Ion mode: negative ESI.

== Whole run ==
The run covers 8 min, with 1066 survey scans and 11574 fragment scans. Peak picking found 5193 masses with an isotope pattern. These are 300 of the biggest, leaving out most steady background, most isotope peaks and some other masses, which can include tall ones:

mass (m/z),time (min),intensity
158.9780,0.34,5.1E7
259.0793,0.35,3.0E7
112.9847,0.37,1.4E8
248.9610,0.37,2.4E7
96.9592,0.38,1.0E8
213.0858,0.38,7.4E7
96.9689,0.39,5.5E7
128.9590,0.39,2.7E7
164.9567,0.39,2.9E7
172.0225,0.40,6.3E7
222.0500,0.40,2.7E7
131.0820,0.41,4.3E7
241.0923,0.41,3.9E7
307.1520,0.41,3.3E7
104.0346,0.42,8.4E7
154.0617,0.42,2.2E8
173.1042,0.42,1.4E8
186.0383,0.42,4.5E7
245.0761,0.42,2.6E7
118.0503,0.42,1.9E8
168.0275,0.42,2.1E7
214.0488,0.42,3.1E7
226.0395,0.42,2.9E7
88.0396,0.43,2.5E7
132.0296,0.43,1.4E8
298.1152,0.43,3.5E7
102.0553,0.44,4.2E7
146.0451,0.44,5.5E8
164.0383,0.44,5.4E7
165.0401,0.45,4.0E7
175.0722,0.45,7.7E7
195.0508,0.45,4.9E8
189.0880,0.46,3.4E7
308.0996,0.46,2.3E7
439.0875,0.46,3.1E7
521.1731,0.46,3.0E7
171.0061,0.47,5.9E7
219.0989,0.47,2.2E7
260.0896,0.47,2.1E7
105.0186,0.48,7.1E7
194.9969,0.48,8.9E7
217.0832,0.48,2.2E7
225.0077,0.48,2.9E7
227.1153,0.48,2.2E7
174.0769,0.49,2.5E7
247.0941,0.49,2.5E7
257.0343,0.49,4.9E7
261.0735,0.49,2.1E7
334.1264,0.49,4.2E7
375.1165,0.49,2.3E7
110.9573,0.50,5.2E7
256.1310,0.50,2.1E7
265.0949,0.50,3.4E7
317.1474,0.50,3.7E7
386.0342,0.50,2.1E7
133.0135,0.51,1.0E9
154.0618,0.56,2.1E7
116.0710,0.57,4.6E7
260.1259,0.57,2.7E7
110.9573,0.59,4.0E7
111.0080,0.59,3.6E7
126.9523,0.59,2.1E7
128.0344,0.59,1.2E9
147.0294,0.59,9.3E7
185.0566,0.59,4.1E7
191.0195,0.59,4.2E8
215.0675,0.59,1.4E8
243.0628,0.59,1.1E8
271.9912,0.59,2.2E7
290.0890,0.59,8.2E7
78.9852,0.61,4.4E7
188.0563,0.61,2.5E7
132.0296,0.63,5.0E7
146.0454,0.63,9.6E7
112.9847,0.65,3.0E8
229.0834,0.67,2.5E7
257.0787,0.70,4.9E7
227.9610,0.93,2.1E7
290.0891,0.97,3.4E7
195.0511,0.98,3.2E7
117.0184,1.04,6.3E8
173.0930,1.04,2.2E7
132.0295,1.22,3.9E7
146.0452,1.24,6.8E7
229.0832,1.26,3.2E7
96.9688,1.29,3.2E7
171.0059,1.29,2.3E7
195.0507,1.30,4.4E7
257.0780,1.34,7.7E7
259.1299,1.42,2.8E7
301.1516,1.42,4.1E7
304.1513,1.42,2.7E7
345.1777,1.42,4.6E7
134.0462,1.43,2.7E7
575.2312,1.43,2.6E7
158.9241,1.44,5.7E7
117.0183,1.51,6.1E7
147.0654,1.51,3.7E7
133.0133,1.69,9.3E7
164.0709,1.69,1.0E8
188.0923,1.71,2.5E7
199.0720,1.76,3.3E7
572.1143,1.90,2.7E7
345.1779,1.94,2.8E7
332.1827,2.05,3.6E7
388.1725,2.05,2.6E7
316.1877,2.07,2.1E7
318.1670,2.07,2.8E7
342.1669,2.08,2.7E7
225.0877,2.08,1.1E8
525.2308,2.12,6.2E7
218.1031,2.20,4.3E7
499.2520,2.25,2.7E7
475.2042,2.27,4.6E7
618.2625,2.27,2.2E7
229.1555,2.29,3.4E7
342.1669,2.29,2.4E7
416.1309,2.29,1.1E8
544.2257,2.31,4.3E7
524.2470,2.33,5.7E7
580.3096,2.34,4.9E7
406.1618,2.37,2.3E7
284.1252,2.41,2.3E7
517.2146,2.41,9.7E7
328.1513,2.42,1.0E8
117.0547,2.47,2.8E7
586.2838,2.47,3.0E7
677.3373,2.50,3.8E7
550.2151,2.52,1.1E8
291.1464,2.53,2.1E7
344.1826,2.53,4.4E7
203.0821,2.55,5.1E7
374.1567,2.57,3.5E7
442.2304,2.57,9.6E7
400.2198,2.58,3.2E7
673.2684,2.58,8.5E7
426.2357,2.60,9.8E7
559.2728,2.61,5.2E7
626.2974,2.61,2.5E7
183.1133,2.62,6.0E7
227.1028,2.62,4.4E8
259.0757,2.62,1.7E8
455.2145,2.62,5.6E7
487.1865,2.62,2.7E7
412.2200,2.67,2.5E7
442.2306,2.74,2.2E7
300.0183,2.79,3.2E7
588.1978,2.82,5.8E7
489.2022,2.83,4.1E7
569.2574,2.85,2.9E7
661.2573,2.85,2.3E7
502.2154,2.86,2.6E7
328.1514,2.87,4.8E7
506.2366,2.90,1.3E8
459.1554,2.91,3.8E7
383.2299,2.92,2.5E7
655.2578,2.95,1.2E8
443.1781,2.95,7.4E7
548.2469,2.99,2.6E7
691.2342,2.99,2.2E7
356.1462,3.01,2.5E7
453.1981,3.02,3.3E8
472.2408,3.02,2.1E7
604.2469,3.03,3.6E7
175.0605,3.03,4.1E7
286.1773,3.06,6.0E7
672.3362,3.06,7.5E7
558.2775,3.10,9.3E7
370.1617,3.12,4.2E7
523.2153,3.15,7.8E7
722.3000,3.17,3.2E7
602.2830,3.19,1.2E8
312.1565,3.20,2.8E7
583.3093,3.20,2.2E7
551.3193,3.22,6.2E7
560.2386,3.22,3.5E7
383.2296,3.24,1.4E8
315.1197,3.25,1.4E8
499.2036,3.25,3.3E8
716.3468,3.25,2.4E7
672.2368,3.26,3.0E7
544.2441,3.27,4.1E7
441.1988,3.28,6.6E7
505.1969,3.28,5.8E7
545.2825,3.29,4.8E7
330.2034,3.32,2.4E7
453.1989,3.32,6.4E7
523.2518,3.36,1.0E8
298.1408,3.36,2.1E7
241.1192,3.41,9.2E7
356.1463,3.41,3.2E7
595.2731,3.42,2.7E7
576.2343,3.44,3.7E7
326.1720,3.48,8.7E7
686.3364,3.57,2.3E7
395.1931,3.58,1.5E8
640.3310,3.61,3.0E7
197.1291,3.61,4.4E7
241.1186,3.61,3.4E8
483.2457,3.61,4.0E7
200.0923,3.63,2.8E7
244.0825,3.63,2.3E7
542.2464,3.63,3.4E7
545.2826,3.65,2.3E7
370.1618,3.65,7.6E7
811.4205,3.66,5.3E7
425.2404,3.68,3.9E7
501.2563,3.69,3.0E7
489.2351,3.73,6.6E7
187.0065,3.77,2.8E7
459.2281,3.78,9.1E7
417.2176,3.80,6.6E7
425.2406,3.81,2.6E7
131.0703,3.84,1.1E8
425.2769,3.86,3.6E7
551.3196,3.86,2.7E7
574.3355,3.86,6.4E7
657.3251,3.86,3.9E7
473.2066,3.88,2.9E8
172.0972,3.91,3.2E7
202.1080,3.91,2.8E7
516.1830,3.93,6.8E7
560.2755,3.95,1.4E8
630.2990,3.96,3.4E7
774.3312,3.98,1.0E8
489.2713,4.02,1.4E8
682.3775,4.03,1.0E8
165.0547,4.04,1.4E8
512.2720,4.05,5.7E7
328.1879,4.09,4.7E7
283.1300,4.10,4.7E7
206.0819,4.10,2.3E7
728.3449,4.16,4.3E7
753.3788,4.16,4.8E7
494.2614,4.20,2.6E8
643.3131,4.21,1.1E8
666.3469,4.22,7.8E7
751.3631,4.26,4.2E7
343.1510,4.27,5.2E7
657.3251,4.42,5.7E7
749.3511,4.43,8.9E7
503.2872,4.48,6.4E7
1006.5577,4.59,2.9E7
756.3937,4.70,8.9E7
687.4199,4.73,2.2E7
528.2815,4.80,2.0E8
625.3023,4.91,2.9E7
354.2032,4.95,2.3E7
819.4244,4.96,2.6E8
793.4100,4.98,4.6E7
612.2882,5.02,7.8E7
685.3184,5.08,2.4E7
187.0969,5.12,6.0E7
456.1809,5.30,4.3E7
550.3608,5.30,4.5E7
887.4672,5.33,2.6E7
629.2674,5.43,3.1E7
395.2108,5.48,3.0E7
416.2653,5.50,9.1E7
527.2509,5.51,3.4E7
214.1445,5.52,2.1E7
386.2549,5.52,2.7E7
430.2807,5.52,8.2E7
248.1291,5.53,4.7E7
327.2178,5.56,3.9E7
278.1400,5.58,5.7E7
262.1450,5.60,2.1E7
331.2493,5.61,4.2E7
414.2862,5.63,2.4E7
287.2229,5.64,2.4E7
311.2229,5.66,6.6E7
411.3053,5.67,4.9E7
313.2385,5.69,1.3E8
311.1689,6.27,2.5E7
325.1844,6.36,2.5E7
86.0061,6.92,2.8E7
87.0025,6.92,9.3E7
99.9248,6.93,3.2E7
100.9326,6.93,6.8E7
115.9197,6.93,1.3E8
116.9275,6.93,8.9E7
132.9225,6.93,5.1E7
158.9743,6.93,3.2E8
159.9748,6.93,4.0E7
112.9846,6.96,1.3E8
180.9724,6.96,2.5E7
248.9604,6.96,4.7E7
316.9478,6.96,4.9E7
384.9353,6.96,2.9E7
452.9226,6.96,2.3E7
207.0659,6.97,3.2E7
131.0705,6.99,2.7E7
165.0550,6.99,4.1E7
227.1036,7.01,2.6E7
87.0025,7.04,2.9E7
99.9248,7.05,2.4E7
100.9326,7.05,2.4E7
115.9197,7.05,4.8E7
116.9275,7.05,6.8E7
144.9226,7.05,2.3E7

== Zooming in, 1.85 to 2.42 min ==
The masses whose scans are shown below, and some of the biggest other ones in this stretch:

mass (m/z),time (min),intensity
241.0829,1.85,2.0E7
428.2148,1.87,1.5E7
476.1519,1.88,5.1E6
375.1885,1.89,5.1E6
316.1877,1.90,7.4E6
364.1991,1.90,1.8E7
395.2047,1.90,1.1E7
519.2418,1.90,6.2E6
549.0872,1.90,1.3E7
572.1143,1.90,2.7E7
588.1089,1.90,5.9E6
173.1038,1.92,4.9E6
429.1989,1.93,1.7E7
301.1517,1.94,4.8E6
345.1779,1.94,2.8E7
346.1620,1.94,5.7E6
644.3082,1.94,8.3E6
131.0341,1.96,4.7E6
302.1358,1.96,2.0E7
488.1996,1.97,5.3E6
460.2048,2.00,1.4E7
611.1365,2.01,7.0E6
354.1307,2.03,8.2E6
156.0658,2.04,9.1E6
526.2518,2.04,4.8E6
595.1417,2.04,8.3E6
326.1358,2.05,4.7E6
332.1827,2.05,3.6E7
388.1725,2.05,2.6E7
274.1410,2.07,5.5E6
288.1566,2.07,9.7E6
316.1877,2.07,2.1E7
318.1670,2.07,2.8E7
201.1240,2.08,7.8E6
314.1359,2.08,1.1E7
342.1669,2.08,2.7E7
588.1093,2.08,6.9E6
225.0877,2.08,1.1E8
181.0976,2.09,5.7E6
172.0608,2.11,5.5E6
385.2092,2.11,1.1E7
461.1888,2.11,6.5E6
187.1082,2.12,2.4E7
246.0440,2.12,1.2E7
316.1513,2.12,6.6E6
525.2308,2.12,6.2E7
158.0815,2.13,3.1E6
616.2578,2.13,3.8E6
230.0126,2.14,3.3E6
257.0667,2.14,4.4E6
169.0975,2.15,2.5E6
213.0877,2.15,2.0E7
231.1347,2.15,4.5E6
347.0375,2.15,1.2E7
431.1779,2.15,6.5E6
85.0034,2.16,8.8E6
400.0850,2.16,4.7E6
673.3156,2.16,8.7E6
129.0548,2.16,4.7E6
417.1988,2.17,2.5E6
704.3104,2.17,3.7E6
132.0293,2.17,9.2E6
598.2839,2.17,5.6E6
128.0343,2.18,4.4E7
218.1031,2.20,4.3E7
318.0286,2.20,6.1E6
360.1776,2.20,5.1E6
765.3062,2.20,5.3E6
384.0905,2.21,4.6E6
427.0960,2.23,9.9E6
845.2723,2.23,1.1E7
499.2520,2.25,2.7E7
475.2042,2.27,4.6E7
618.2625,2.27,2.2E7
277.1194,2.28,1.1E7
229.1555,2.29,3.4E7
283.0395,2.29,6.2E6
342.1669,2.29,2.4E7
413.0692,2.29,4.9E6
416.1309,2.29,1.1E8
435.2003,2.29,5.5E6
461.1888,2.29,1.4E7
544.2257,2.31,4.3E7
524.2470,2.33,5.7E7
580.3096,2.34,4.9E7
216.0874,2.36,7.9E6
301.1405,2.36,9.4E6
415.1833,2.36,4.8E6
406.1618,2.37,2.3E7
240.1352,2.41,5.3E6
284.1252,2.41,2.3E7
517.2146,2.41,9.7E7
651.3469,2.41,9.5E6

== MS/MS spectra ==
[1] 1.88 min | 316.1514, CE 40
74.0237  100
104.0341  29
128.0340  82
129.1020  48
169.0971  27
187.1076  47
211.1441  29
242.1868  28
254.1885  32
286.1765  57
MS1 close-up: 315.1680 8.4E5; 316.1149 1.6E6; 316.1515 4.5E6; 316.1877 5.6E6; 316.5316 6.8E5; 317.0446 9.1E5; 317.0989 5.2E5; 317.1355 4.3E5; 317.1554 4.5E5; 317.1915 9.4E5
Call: Ion formula C13H22N3O6-; adduct and structure open. Estimated probability 0.98.
Annotated peaks: 211.1441 C11H19N2O2-; 187.1076 C8H15N2O3-; 169.0971 C8H13N2O2-; 129.1020 C6H13N2O-; 128.0340 C5H6NO3-; 104.0341 C3H6NO3-; 74.0237 C2H4NO2-

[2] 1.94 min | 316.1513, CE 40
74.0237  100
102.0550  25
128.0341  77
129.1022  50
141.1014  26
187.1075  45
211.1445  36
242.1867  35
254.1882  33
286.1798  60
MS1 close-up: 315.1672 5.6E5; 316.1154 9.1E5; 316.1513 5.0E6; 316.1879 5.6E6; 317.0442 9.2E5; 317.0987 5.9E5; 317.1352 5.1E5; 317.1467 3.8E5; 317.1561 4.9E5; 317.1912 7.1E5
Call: Ion formula C13H22N3O6-; adduct and structure open. Estimated probability 0.98.
Annotated peaks: 211.1445 C11H19N2O2-; 187.1075 C8H15N2O3-; 141.1014 C7H13N2O-; 129.1022 C6H13N2O-; 128.0341 C5H6NO3-; 102.0550 C4H8NO2-; 74.0237 C2H4NO2-

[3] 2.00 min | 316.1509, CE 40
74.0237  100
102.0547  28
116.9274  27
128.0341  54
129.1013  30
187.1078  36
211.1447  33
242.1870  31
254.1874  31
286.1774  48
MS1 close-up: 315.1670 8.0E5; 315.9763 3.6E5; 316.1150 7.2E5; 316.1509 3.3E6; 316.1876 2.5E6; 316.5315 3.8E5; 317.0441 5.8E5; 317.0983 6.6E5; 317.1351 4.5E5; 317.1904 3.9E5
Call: Ion formula C13H22N3O6-; adduct and structure open. Estimated probability 0.98.
Annotated peaks: 211.1447 C11H19N2O2-; 187.1078 C8H15N2O3-; 129.1013 C6H13N2O-; 128.0341 C5H6NO3-; 102.0547 C4H8NO2-; 74.0237 C2H4NO2-

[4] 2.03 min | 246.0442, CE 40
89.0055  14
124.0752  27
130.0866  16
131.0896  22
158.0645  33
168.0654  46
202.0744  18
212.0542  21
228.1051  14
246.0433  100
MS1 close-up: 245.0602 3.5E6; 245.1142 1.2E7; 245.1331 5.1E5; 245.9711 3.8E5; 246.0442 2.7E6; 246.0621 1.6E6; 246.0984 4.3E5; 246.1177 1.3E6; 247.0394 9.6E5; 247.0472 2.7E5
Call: Likely formula C9H13NO5S ([M-H]-, ion C9H12NO5S-). Estimated probability 0.94.
Annotated peaks: 246.0433 C9H12NO5S- precursor; 212.0542 C9H10NO5- loss of H2S; 168.0654 C8H10NO3- loss of CH2O2S; 130.0866 C6H12NO2-; 124.0752 C7H10NO-; 89.0055 C3H5OS-

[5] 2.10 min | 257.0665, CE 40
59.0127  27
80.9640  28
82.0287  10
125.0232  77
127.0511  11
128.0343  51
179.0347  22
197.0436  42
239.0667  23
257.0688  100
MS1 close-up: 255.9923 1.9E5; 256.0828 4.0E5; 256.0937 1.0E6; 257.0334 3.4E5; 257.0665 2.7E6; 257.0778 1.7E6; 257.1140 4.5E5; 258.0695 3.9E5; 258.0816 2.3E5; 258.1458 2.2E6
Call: Mass differences fit C2H4O2 to 197.0436, C5H8O4 to 125.0232. Small ions: 128.0343 C5H6NO3-, 59.0127 C2H3O2-. Formula candidates: C12H9N4O3-, score 0.14. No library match.

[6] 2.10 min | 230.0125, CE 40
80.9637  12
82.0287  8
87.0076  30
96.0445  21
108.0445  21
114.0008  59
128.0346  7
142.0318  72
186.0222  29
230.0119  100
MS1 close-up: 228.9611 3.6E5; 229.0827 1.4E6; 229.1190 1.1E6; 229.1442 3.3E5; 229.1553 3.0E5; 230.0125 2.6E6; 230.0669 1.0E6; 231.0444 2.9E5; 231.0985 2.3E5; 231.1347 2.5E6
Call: Tentatively O=C(O)C1CSC2(C(=O)O)CCC(=O)N12 (C8H9NO5S, [M-H]-). Estimated probability 0.51. Likely class: Carboxylic acids and derivatives.
Annotated peaks: 230.0119 C8H8NO5S- precursor; 186.0222 C7H8NO3S- loss of CO2; 142.0318 C6H8NOS- loss of C2O4; 128.0346 C5H6NO3-; 114.0008 C4H4NOS-; 108.0445 C6H6NO-; 96.0445 C5H6NO-; 87.0076 C3H3O3-; 82.0287 C4H4NO-; 80.9637 HO3S-
Chance of each structure for C8H9NO5S [M-H]-: O=C(O)C1CSC2(C(=O)O)CCC(=O)N12, p=0.51; other, p=0.49

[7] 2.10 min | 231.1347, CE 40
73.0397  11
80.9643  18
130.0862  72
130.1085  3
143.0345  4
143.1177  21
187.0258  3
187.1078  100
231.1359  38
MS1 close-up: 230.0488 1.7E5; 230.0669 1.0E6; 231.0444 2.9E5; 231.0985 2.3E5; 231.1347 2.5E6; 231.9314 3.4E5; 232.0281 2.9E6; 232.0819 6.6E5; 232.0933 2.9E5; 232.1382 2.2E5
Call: Ion formula C10H19N2O4-; adduct and structure open. Estimated probability 1.00. Likely class: Carboxylic acids and derivatives.
Annotated peaks: 187.1078 C8H15N2O3- loss of C2H4O; 143.1177 C7H15N2O- loss of C3H4O3; 130.0862 C6H12NO2-; 73.0397 C2H5N2O-

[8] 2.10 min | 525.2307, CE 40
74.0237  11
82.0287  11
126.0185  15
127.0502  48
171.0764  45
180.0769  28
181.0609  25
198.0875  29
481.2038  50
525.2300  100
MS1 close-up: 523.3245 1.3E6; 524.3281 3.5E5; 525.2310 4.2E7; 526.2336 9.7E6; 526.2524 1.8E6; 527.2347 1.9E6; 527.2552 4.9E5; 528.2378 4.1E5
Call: Likely formula C22H34N6O9 ([M-H]-, ion C22H33N6O9-). Estimated probability 0.92. Likely class: Polypeptides.
Annotated peaks: 525.2300 C22H33N6O9- precursor; 481.2038 C20H29N6O8- loss of C2H4O; 198.0875 C8H12N3O3-; 181.0609 C8H9N2O3-; 180.0769 C8H10N3O2-; 171.0764 C7H11N2O3-; 127.0502 C5H7N2O2-; 126.0185 C5H4NO3-; 82.0287 C4H4NO-; 74.0237 C2H4NO2-

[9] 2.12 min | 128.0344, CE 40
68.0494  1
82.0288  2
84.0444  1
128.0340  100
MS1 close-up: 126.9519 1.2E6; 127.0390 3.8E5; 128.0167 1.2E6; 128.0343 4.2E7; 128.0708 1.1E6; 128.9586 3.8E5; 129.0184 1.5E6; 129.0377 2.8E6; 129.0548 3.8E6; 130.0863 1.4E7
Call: Ion formula C5H6NO3-; adduct and structure open. Estimated probability 1.00.
Annotated peaks: 128.0340 C5H6NO3- precursor; 84.0444 C4H6NO- loss of CO2; 82.0288 C4H4NO- loss of CH2O2

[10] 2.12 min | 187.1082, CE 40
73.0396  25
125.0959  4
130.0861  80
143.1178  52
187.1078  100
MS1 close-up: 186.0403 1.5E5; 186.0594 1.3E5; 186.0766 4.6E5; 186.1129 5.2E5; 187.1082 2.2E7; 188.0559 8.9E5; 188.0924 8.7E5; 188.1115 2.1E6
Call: Ion formula C8H15N2O3-; adduct and structure open. Estimated probability 1.00. Likely class: Carboxylic acids and derivatives.
Annotated peaks: 187.1078 C8H15N2O3- precursor; 143.1178 C7H15N2O- loss of CO2; 130.0861 C6H12NO2- loss of C2H3NO; 73.0396 C2H5N2O-

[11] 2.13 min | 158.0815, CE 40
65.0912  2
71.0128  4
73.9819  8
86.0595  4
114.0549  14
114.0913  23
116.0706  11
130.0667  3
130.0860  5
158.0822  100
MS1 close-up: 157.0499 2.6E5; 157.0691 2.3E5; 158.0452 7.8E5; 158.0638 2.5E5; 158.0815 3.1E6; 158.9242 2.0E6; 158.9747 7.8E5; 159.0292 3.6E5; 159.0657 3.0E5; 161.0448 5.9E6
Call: Ion formula C7H12NO3-; adduct and structure open. Estimated probability 1.00.
Annotated peaks: 158.0822 C7H12NO3- precursor; 130.0860 C6H12NO2- loss of CO; 116.0706 C5H10NO2- loss of C2H2O; 114.0913 C6H12NO- loss of CO2; 114.0549 C5H8NO2- loss of C2H4O; 86.0595 C4H8NO- loss of C3H4O2; 71.0128 C3H3O2- loss of C4H9NO

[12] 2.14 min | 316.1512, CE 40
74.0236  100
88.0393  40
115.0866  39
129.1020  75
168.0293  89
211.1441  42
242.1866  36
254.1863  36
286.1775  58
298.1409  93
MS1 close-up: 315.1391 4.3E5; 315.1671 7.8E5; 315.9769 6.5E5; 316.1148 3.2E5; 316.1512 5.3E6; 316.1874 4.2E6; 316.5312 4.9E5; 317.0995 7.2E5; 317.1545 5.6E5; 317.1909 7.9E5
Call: Likely formula C13H23N3O6 ([M-H]-, ion C13H22N3O6-). Estimated probability 0.97.
Annotated peaks: 211.1441 C11H19N2O2-; 168.0293 C7H6NO4-; 129.1020 C6H13N2O-; 115.0866 C5H11N2O-; 88.0393 C3H6NO2-; 74.0236 C2H4NO2-

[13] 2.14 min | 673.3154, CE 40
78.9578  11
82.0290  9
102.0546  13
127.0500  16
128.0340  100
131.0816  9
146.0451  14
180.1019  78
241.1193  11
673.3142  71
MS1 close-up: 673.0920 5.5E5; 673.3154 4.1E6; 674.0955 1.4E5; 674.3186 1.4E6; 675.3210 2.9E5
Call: Small ions: 128.0340 C5H6NO3-, 102.0546 C4H8NO2-, 82.0290 C4H4NO-. Formula candidates: C38H45N2O9-, score 0.17. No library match.

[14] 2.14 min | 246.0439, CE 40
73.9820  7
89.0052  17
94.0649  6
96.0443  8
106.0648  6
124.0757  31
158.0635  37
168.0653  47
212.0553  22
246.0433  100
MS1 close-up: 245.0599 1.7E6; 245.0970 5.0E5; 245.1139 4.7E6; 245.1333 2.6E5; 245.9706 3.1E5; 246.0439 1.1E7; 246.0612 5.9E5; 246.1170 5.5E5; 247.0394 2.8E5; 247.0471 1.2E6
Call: Likely formula C9H13NO5S ([M-H]-, ion C9H12NO5S-). Estimated probability 0.98.
Annotated peaks: 246.0433 C9H12NO5S- precursor; 212.0553 C9H10NO5- loss of H2S; 168.0653 C8H10NO3- loss of CH2O2S; 158.0635 C7H12NOS- loss of C2O4; 124.0757 C7H10NO-; 106.0648 C7H8N-; 96.0443 C5H6NO-; 94.0649 C6H8N-; 89.0052 C3H5OS-

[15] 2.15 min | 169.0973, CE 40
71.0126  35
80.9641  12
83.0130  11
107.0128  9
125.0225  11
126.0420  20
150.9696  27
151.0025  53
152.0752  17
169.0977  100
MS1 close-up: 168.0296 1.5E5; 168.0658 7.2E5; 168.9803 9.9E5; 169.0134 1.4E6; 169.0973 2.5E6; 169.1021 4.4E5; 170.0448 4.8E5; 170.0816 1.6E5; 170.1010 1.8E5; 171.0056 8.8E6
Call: Ion formula C8H13N2O2-; adduct and structure open. May be an in-source fragment. The spectrum may be mixed.

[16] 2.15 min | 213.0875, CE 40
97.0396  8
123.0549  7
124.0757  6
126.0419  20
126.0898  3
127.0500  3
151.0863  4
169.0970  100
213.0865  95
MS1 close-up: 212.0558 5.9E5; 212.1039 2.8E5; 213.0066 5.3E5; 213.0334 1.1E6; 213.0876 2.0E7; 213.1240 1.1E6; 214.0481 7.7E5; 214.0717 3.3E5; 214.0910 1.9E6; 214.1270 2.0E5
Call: Ion formula C9H13N2O4-; adduct and structure open. Estimated probability 1.00.
Annotated peaks: 213.0865 C9H13N2O4- precursor; 169.0970 C8H13N2O2- loss of CO2; 124.0757 C7H10NO- loss of C2H3NO3; 123.0549 C6H7N2O- loss of C3H6O3; 97.0396 C4H5N2O-

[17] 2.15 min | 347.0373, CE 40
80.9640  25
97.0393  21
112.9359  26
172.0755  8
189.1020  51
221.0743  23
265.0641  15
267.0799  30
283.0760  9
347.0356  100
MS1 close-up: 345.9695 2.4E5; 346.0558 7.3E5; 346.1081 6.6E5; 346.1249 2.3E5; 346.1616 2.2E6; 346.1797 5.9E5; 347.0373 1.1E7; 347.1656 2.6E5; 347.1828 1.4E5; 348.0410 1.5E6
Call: Likely formula C12H16N2O6S2 ([M-H]-, ion C12H15N2O6S2-). Estimated probability 0.99. Likely class: Carboxylic acids and derivatives.
Annotated peaks: 347.0356 C12H15N2O6S2- precursor; 267.0799 C12H15N2O3S- loss of SO3; 265.0641 C12H13N2O3S- loss of H2O3S; 189.1020 C11H13N2O-; 172.0755 C11H10NO-; 112.9359 HO3S2-; 97.0393 C4H5N2O-; 80.9640 HO3S-

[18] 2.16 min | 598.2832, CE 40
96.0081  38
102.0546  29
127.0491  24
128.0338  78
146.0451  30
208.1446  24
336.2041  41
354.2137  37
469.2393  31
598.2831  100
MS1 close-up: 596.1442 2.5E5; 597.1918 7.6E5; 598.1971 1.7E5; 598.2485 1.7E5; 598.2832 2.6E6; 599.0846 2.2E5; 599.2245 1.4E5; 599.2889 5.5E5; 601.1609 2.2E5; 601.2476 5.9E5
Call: Likely formula C25H41N7O10 ([M-H]-, ion C25H40N7O10-). Estimated probability 0.94. Likely class: Peptidomimetics.
Annotated peaks: 598.2831 C25H40N7O10- precursor; 336.2041 C21H26N3O-; 208.1446 C11H18N3O-; 128.0338 C5H6NO3-; 102.0546 C4H8NO2-; 96.0081 C4H2NO2-
Chance of each structure for C25H41N7O10 [M-H]-: CC(C)C(NC(=O)C(CCCCN)NC(=O)C1CCC(=O)N1)C(=O)NC(CC(N)=O)C(=O)NC(CCC(=O)O)C(=O)O (in silico), p=0.14; other, p=0.86

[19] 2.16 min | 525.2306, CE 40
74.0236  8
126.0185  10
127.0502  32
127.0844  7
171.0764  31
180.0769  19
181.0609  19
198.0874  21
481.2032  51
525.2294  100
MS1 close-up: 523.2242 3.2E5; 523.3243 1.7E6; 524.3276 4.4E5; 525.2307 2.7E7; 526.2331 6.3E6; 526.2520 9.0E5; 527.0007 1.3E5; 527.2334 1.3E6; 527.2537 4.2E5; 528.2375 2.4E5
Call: Likely formula C22H34N6O9 ([M-H]-, ion C22H33N6O9-). Estimated probability 0.92. Likely class: Polypeptides.
Annotated peaks: 525.2294 C22H33N6O9- precursor; 481.2032 C20H29N6O8- loss of C2H4O; 198.0874 C8H12N3O3-; 181.0609 C8H9N2O3-; 180.0769 C8H10N3O2-; 171.0764 C7H11N2O3-; 127.0502 C5H7N2O2-; 126.0185 C5H4NO3-; 74.0236 C2H4NO2-

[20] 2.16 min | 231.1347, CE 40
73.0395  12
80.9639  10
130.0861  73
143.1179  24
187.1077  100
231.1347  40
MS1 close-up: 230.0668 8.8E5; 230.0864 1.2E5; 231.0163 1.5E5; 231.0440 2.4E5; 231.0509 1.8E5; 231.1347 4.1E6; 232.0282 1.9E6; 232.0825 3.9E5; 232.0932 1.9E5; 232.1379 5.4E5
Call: Likely formula C10H20N2O4 ([M-H]-, ion C10H19N2O4-). Estimated probability 0.99. Likely class: Carboxylic acids and derivatives.
Annotated peaks: 231.1347 C10H19N2O4- precursor; 187.1077 C8H15N2O3- loss of C2H4O; 143.1179 C7H15N2O- loss of C3H4O3; 130.0861 C6H12NO2-; 73.0395 C2H5N2O-

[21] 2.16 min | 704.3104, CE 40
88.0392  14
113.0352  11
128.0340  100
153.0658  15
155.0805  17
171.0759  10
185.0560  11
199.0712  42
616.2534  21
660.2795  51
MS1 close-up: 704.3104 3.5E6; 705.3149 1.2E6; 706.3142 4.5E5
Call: Small ions: 128.0340 C5H6NO3-, 88.0392 C3H6NO2-. No formula scored well. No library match.

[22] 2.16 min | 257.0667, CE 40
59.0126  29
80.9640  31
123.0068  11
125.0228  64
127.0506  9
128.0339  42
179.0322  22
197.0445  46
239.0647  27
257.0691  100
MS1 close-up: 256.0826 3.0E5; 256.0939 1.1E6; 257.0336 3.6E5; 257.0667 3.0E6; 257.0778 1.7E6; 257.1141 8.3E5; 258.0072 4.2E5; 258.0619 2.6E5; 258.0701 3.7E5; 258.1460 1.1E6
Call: Mass differences fit C2H4O2 to 197.0445, C5H8O4 to 125.0228. Small ions: 128.0339 C5H6NO3-, 59.0126 C2H3O2-. Formula candidates: C12H9N4O3-, score 0.10. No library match. The spectrum may be mixed.

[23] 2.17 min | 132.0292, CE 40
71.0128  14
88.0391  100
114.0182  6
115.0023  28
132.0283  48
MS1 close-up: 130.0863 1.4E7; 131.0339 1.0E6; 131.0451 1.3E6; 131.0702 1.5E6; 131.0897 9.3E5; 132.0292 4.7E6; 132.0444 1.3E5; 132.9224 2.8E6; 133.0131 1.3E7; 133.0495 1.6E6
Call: Tentatively Aspartic acid, NC(CC(=O)O)C(=O)O (C4H7NO4, [M-H]-). Estimated probability 0.55. Likely class: Carboxylic acids and derivatives.
Annotated peaks: 132.0283 C4H6NO4- precursor; 115.0023 C4H3O4- loss of NH3; 114.0182 C4H4NO3- loss of H2O; 88.0391 C3H6NO2- loss of CO2; 71.0128 C3H3O2- loss of CH3NO2
Chance of each structure for C4H7NO4 [M-H]-: Aspartic acid, NC(CC(=O)O)C(=O)O, p=0.55; other, p=0.45

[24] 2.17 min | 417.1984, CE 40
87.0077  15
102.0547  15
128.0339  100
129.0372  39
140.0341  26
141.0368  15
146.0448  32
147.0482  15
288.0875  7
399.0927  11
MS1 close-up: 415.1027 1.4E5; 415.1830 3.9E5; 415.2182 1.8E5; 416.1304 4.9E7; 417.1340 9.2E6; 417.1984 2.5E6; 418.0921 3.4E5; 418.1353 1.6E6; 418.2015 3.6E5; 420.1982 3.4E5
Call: Small ions: 140.0341 C6H6NO3-, 128.0339 C5H6NO3-, 102.0547 C4H8NO2-, 87.0077 C3H3O3-. No formula scored well. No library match. The spectrum may be mixed.

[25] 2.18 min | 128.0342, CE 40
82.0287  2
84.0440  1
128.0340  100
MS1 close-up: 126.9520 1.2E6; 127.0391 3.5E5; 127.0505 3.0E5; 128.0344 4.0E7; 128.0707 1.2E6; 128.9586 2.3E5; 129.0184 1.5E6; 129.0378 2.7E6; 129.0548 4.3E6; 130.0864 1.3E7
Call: Ion formula C5H6NO3-; adduct and structure open. Estimated probability 1.00.
Annotated peaks: 128.0340 C5H6NO3- precursor; 84.0440 C4H6NO- loss of CO2; 82.0287 C4H4NO- loss of CH2O2

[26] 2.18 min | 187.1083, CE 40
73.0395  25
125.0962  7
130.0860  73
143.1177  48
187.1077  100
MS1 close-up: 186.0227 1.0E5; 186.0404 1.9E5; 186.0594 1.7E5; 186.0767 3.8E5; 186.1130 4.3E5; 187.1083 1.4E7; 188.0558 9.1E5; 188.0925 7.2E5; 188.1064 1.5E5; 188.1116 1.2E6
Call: Ion formula C8H15N2O3-; adduct and structure open. Estimated probability 1.00. Likely class: Carboxylic acids and derivatives.
Annotated peaks: 187.1077 C8H15N2O3- precursor; 143.1177 C7H15N2O- loss of CO2; 130.0860 C6H12NO2- loss of C2H3NO; 73.0395 C2H5N2O-

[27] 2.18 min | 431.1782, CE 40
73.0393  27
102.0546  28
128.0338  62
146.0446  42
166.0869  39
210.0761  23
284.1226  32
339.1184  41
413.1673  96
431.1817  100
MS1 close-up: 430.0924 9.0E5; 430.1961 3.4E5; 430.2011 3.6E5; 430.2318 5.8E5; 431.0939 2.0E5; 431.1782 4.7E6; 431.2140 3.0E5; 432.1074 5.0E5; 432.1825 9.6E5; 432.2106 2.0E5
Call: Formula candidates: C17H27N4O9-, score 0.60; C22H27N2O7-, score 0.21. Assuming C17H27N4O9-: peaks explained: 413.1673 C17H25N4O8-, 339.1184 C15H19N2O7-, 284.1226 C12H18N3O5-, 210.0761 C10H12NO4-, 166.0869 C9H12NO2-, 146.0446 C5H8NO4-, 128.0338 C5H6NO3-, 102.0546 C4H8NO2-, 73.0393 C2H5N2O-. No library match.

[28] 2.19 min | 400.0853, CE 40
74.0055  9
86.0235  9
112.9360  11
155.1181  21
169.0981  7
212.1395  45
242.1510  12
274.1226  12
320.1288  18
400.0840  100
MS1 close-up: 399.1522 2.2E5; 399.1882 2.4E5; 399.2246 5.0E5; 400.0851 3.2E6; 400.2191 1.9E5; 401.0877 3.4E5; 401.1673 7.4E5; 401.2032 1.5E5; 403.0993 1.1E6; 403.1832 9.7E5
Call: Small ions: 86.0235 C3H4NO2-. No formula scored well. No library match.

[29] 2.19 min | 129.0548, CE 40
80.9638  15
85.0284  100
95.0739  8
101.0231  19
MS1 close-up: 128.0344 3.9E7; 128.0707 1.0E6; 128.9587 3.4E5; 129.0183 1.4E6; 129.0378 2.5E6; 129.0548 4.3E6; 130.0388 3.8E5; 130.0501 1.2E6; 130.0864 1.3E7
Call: Ion formula probably C6H9O3-. Estimated probability 0.78. The spectrum may be mixed.
Annotated peaks: 101.0231 C4H5O3- loss of C2H4; 85.0284 C4H5O2- loss of C2H4O

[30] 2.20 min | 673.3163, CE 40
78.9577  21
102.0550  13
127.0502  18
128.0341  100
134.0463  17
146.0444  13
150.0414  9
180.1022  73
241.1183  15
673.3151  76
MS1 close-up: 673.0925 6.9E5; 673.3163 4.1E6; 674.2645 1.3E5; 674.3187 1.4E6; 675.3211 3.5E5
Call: Small ions: 128.0341 C5H6NO3-, 102.0550 C4H8NO2-. No formula scored well. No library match.

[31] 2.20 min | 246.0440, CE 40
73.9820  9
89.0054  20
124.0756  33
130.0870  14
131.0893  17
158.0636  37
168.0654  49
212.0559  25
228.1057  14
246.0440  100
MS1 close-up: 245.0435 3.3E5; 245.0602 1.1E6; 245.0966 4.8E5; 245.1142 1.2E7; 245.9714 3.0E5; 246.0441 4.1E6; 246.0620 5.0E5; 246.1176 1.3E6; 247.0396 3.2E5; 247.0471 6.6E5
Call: Likely formula C9H13NO5S ([M-H]-, ion C9H12NO5S-). Estimated probability 0.97.
Annotated peaks: 246.0440 C9H12NO5S- precursor; 212.0559 C9H10NO5- loss of H2S; 168.0654 C8H10NO3- loss of CH2O2S; 158.0636 C7H12NOS- loss of C2O4; 130.0870 C6H12NO2-; 124.0756 C7H10NO-; 89.0054 C3H5OS-

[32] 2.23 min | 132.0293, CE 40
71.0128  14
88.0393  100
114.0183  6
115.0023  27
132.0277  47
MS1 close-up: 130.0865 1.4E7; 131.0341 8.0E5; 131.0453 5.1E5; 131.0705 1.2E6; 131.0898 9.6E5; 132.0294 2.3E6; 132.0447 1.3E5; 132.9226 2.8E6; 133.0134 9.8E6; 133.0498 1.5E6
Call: Tentatively Aspartic acid, NC(CC(=O)O)C(=O)O (C4H7NO4, [M-H]-). Estimated probability 0.55. Likely class: Carboxylic acids and derivatives.
Annotated peaks: 132.0277 C4H6NO4- precursor; 115.0023 C4H3O4- loss of NH3; 114.0183 C4H4NO3- loss of H2O; 88.0393 C3H6NO2- loss of CO2; 71.0128 C3H3O2- loss of CH3NO2
Chance of each structure for C4H7NO4 [M-H]-: Aspartic acid, NC(CC(=O)O)C(=O)O, p=0.55; other, p=0.45

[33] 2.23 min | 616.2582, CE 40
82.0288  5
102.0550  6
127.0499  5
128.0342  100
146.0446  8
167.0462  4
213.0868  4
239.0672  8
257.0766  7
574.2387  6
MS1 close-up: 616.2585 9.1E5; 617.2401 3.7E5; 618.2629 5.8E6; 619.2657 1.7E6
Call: Small ions: 128.0342 C5H6NO3-, 102.0550 C4H8NO2-. No formula scored well. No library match.

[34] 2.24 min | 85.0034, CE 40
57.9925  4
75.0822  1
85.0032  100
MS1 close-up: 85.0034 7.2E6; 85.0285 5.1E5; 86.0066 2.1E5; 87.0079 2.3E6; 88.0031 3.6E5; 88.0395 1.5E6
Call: Likely formula C2H2N2O2 ([M-H]-, ion C2HN2O2-). Estimated probability 0.91.
Annotated peaks: 85.0032 C2HN2O2- precursor; 57.9925 CNO2- loss of HCN

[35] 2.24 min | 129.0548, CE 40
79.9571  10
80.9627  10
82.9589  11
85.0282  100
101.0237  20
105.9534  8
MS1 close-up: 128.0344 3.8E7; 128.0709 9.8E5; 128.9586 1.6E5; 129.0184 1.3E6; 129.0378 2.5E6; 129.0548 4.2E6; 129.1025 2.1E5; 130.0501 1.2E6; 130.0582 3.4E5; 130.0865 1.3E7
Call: Ion formula probably C6H9O3-. Estimated probability 0.78. The spectrum may be mixed.
Annotated peaks: 101.0237 C4H5O3- loss of C2H4; 85.0282 C4H5O2- loss of C2H4O

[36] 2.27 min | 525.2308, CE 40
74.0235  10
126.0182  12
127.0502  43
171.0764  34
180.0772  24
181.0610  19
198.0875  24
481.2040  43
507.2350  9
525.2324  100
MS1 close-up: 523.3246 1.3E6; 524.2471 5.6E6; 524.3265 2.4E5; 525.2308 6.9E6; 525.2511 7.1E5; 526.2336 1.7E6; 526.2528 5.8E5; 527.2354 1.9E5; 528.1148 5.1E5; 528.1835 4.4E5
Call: Small ions: 74.0235 C2H4NO2-. No formula scored well. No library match.

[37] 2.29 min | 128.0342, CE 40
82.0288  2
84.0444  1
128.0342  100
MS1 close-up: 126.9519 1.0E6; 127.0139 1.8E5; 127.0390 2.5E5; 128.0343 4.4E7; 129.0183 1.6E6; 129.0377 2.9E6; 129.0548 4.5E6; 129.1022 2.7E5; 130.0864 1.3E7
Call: Ion formula C5H6NO3-; adduct and structure open. Estimated probability 1.00.
Annotated peaks: 128.0342 C5H6NO3- precursor; 84.0444 C4H6NO- loss of CO2; 82.0288 C4H4NO- loss of CH2O2

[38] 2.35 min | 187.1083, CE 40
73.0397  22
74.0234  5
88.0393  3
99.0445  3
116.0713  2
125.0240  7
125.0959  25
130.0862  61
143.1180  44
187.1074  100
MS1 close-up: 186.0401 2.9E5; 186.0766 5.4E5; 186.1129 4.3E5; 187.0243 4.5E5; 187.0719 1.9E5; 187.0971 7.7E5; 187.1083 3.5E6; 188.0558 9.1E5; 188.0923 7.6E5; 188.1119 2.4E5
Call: Ion formula C8H15N2O3-; adduct and structure open. Estimated probability 1.00. Likely class: Carboxylic acids and derivatives.
Annotated peaks: 187.1074 C8H15N2O3- precursor; 143.1180 C7H15N2O- loss of CO2; 130.0862 C6H12NO2- loss of C2H3NO; 99.0445 C5H7O2- loss of C3H8N2O; 88.0393 C3H6NO2- loss of C5H9NO; 74.0234 C2H4NO2-; 73.0397 C2H5N2O-

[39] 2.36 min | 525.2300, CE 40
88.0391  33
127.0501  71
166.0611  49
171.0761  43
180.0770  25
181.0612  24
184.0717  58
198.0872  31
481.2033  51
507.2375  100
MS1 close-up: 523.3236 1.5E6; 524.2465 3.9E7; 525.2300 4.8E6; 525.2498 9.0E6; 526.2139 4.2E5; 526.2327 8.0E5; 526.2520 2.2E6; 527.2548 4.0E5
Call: Likely formula C22H34N6O9 ([M-H]-, ion C22H33N6O9-). Estimated probability 0.89. The spectrum may be mixed.
Annotated peaks: 481.2033 C20H29N6O8- loss of C2H4O; 198.0872 C8H12N3O3-; 184.0717 C7H10N3O3-; 181.0612 C8H9N2O3-; 180.0770 C8H10N3O2-; 171.0761 C7H11N2O3-; 166.0611 C7H8N3O2-; 127.0501 C5H7N2O2-; 88.0391 C3H6NO2-

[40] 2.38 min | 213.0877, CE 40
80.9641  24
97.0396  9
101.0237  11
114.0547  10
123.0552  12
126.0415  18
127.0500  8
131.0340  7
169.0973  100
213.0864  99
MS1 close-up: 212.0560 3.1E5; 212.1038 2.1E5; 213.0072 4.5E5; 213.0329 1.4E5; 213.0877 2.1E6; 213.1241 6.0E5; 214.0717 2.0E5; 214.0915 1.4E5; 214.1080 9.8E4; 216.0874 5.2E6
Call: Ion formula C9H13N2O4-; adduct and structure open. Estimated probability 0.98.
Annotated peaks: 213.0864 C9H13N2O4- precursor; 169.0973 C8H13N2O2- loss of CO2; 131.0340 C5H7O4- loss of C4H6N2; 127.0500 C5H7N2O2- loss of C4H6O2; 123.0552 C6H7N2O- loss of C3H6O3; 114.0547 C5H8NO2- loss of C4H5NO2; 101.0237 C4H5O3-; 97.0396 C4H5N2O-

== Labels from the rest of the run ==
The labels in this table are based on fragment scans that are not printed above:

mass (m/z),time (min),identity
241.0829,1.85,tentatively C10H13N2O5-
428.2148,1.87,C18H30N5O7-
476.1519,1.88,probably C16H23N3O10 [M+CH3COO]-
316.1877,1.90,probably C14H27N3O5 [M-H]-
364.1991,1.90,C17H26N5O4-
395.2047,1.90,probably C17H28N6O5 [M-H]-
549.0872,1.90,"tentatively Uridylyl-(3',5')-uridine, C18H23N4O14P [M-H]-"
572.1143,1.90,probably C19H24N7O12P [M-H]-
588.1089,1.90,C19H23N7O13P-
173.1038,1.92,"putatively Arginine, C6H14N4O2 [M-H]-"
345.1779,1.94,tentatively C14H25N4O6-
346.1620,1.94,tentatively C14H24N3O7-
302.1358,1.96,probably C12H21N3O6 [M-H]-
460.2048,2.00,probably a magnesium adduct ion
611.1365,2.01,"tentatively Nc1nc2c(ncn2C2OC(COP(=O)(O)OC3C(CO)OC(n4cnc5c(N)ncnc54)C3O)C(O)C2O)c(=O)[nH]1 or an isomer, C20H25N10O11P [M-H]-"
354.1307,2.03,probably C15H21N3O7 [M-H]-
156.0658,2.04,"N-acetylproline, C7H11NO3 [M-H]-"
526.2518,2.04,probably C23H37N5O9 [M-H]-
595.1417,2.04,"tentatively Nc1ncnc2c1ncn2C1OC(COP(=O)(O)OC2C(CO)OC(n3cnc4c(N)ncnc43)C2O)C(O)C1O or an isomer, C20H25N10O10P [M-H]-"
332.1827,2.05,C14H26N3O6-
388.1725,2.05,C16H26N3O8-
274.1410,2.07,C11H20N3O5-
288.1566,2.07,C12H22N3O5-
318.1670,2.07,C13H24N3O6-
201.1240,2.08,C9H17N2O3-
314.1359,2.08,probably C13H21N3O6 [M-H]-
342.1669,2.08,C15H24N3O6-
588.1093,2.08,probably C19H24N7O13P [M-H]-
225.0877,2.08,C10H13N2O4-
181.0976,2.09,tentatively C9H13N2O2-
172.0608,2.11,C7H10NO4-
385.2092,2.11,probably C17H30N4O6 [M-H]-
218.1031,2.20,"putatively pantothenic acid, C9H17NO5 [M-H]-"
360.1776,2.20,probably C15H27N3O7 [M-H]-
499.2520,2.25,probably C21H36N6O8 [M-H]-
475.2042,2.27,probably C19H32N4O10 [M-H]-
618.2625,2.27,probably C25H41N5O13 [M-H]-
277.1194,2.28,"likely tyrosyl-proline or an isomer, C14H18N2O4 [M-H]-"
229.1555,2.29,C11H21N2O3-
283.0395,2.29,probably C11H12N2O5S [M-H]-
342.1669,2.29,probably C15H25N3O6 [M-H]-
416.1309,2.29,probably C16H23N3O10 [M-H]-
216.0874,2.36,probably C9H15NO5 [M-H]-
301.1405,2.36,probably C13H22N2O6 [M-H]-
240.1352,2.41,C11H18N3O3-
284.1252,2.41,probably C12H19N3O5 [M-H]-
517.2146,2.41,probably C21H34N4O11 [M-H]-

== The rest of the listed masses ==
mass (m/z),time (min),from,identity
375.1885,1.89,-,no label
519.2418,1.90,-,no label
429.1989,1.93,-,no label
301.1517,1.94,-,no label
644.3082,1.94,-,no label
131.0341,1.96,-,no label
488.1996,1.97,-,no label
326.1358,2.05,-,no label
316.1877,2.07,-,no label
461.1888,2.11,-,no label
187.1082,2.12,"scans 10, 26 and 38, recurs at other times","C8H15N2O3- (perhaps background, or a peak's tail)"
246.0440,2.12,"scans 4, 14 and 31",probably C9H13NO5S [M-H]-
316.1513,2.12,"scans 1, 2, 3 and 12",probably C13H23N3O6 [M-H]-
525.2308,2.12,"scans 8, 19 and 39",probably C22H34N6O9 [M-H]-
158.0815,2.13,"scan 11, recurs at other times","C7H12NO3- (perhaps background, or a peak's tail)"
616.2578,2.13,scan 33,no label
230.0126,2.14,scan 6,"tentatively O=C(O)C1CSC2(C(=O)O)CCC(=O)N12, C8H9NO5S [M-H]-"
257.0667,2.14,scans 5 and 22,no label
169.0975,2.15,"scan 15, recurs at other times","probably C8H13N2O2- (the spectrum may be mixed) (perhaps background, or a peak's tail)"
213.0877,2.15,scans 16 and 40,C9H13N2O4-
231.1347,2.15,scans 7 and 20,probably C10H20N2O4 [M-H]-
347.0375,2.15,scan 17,probably C12H16N2O6S2 [M-H]-
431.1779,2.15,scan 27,no label
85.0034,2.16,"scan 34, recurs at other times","probably C2H2N2O2 [M-H]- (perhaps background, or a peak's tail)"
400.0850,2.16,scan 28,no label
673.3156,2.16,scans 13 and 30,no label
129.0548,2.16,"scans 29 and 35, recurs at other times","tentatively C6H9O3- (the spectrum may be mixed) (perhaps background, or a peak's tail)"
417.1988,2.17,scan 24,no label
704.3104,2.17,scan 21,no label
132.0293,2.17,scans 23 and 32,"tentatively Aspartic acid, C4H7NO4 [M-H]-"
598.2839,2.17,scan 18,probably C25H41N7O10 [M-H]-
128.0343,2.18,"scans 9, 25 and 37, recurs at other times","C5H6NO3- (perhaps background, or a peak's tail)"
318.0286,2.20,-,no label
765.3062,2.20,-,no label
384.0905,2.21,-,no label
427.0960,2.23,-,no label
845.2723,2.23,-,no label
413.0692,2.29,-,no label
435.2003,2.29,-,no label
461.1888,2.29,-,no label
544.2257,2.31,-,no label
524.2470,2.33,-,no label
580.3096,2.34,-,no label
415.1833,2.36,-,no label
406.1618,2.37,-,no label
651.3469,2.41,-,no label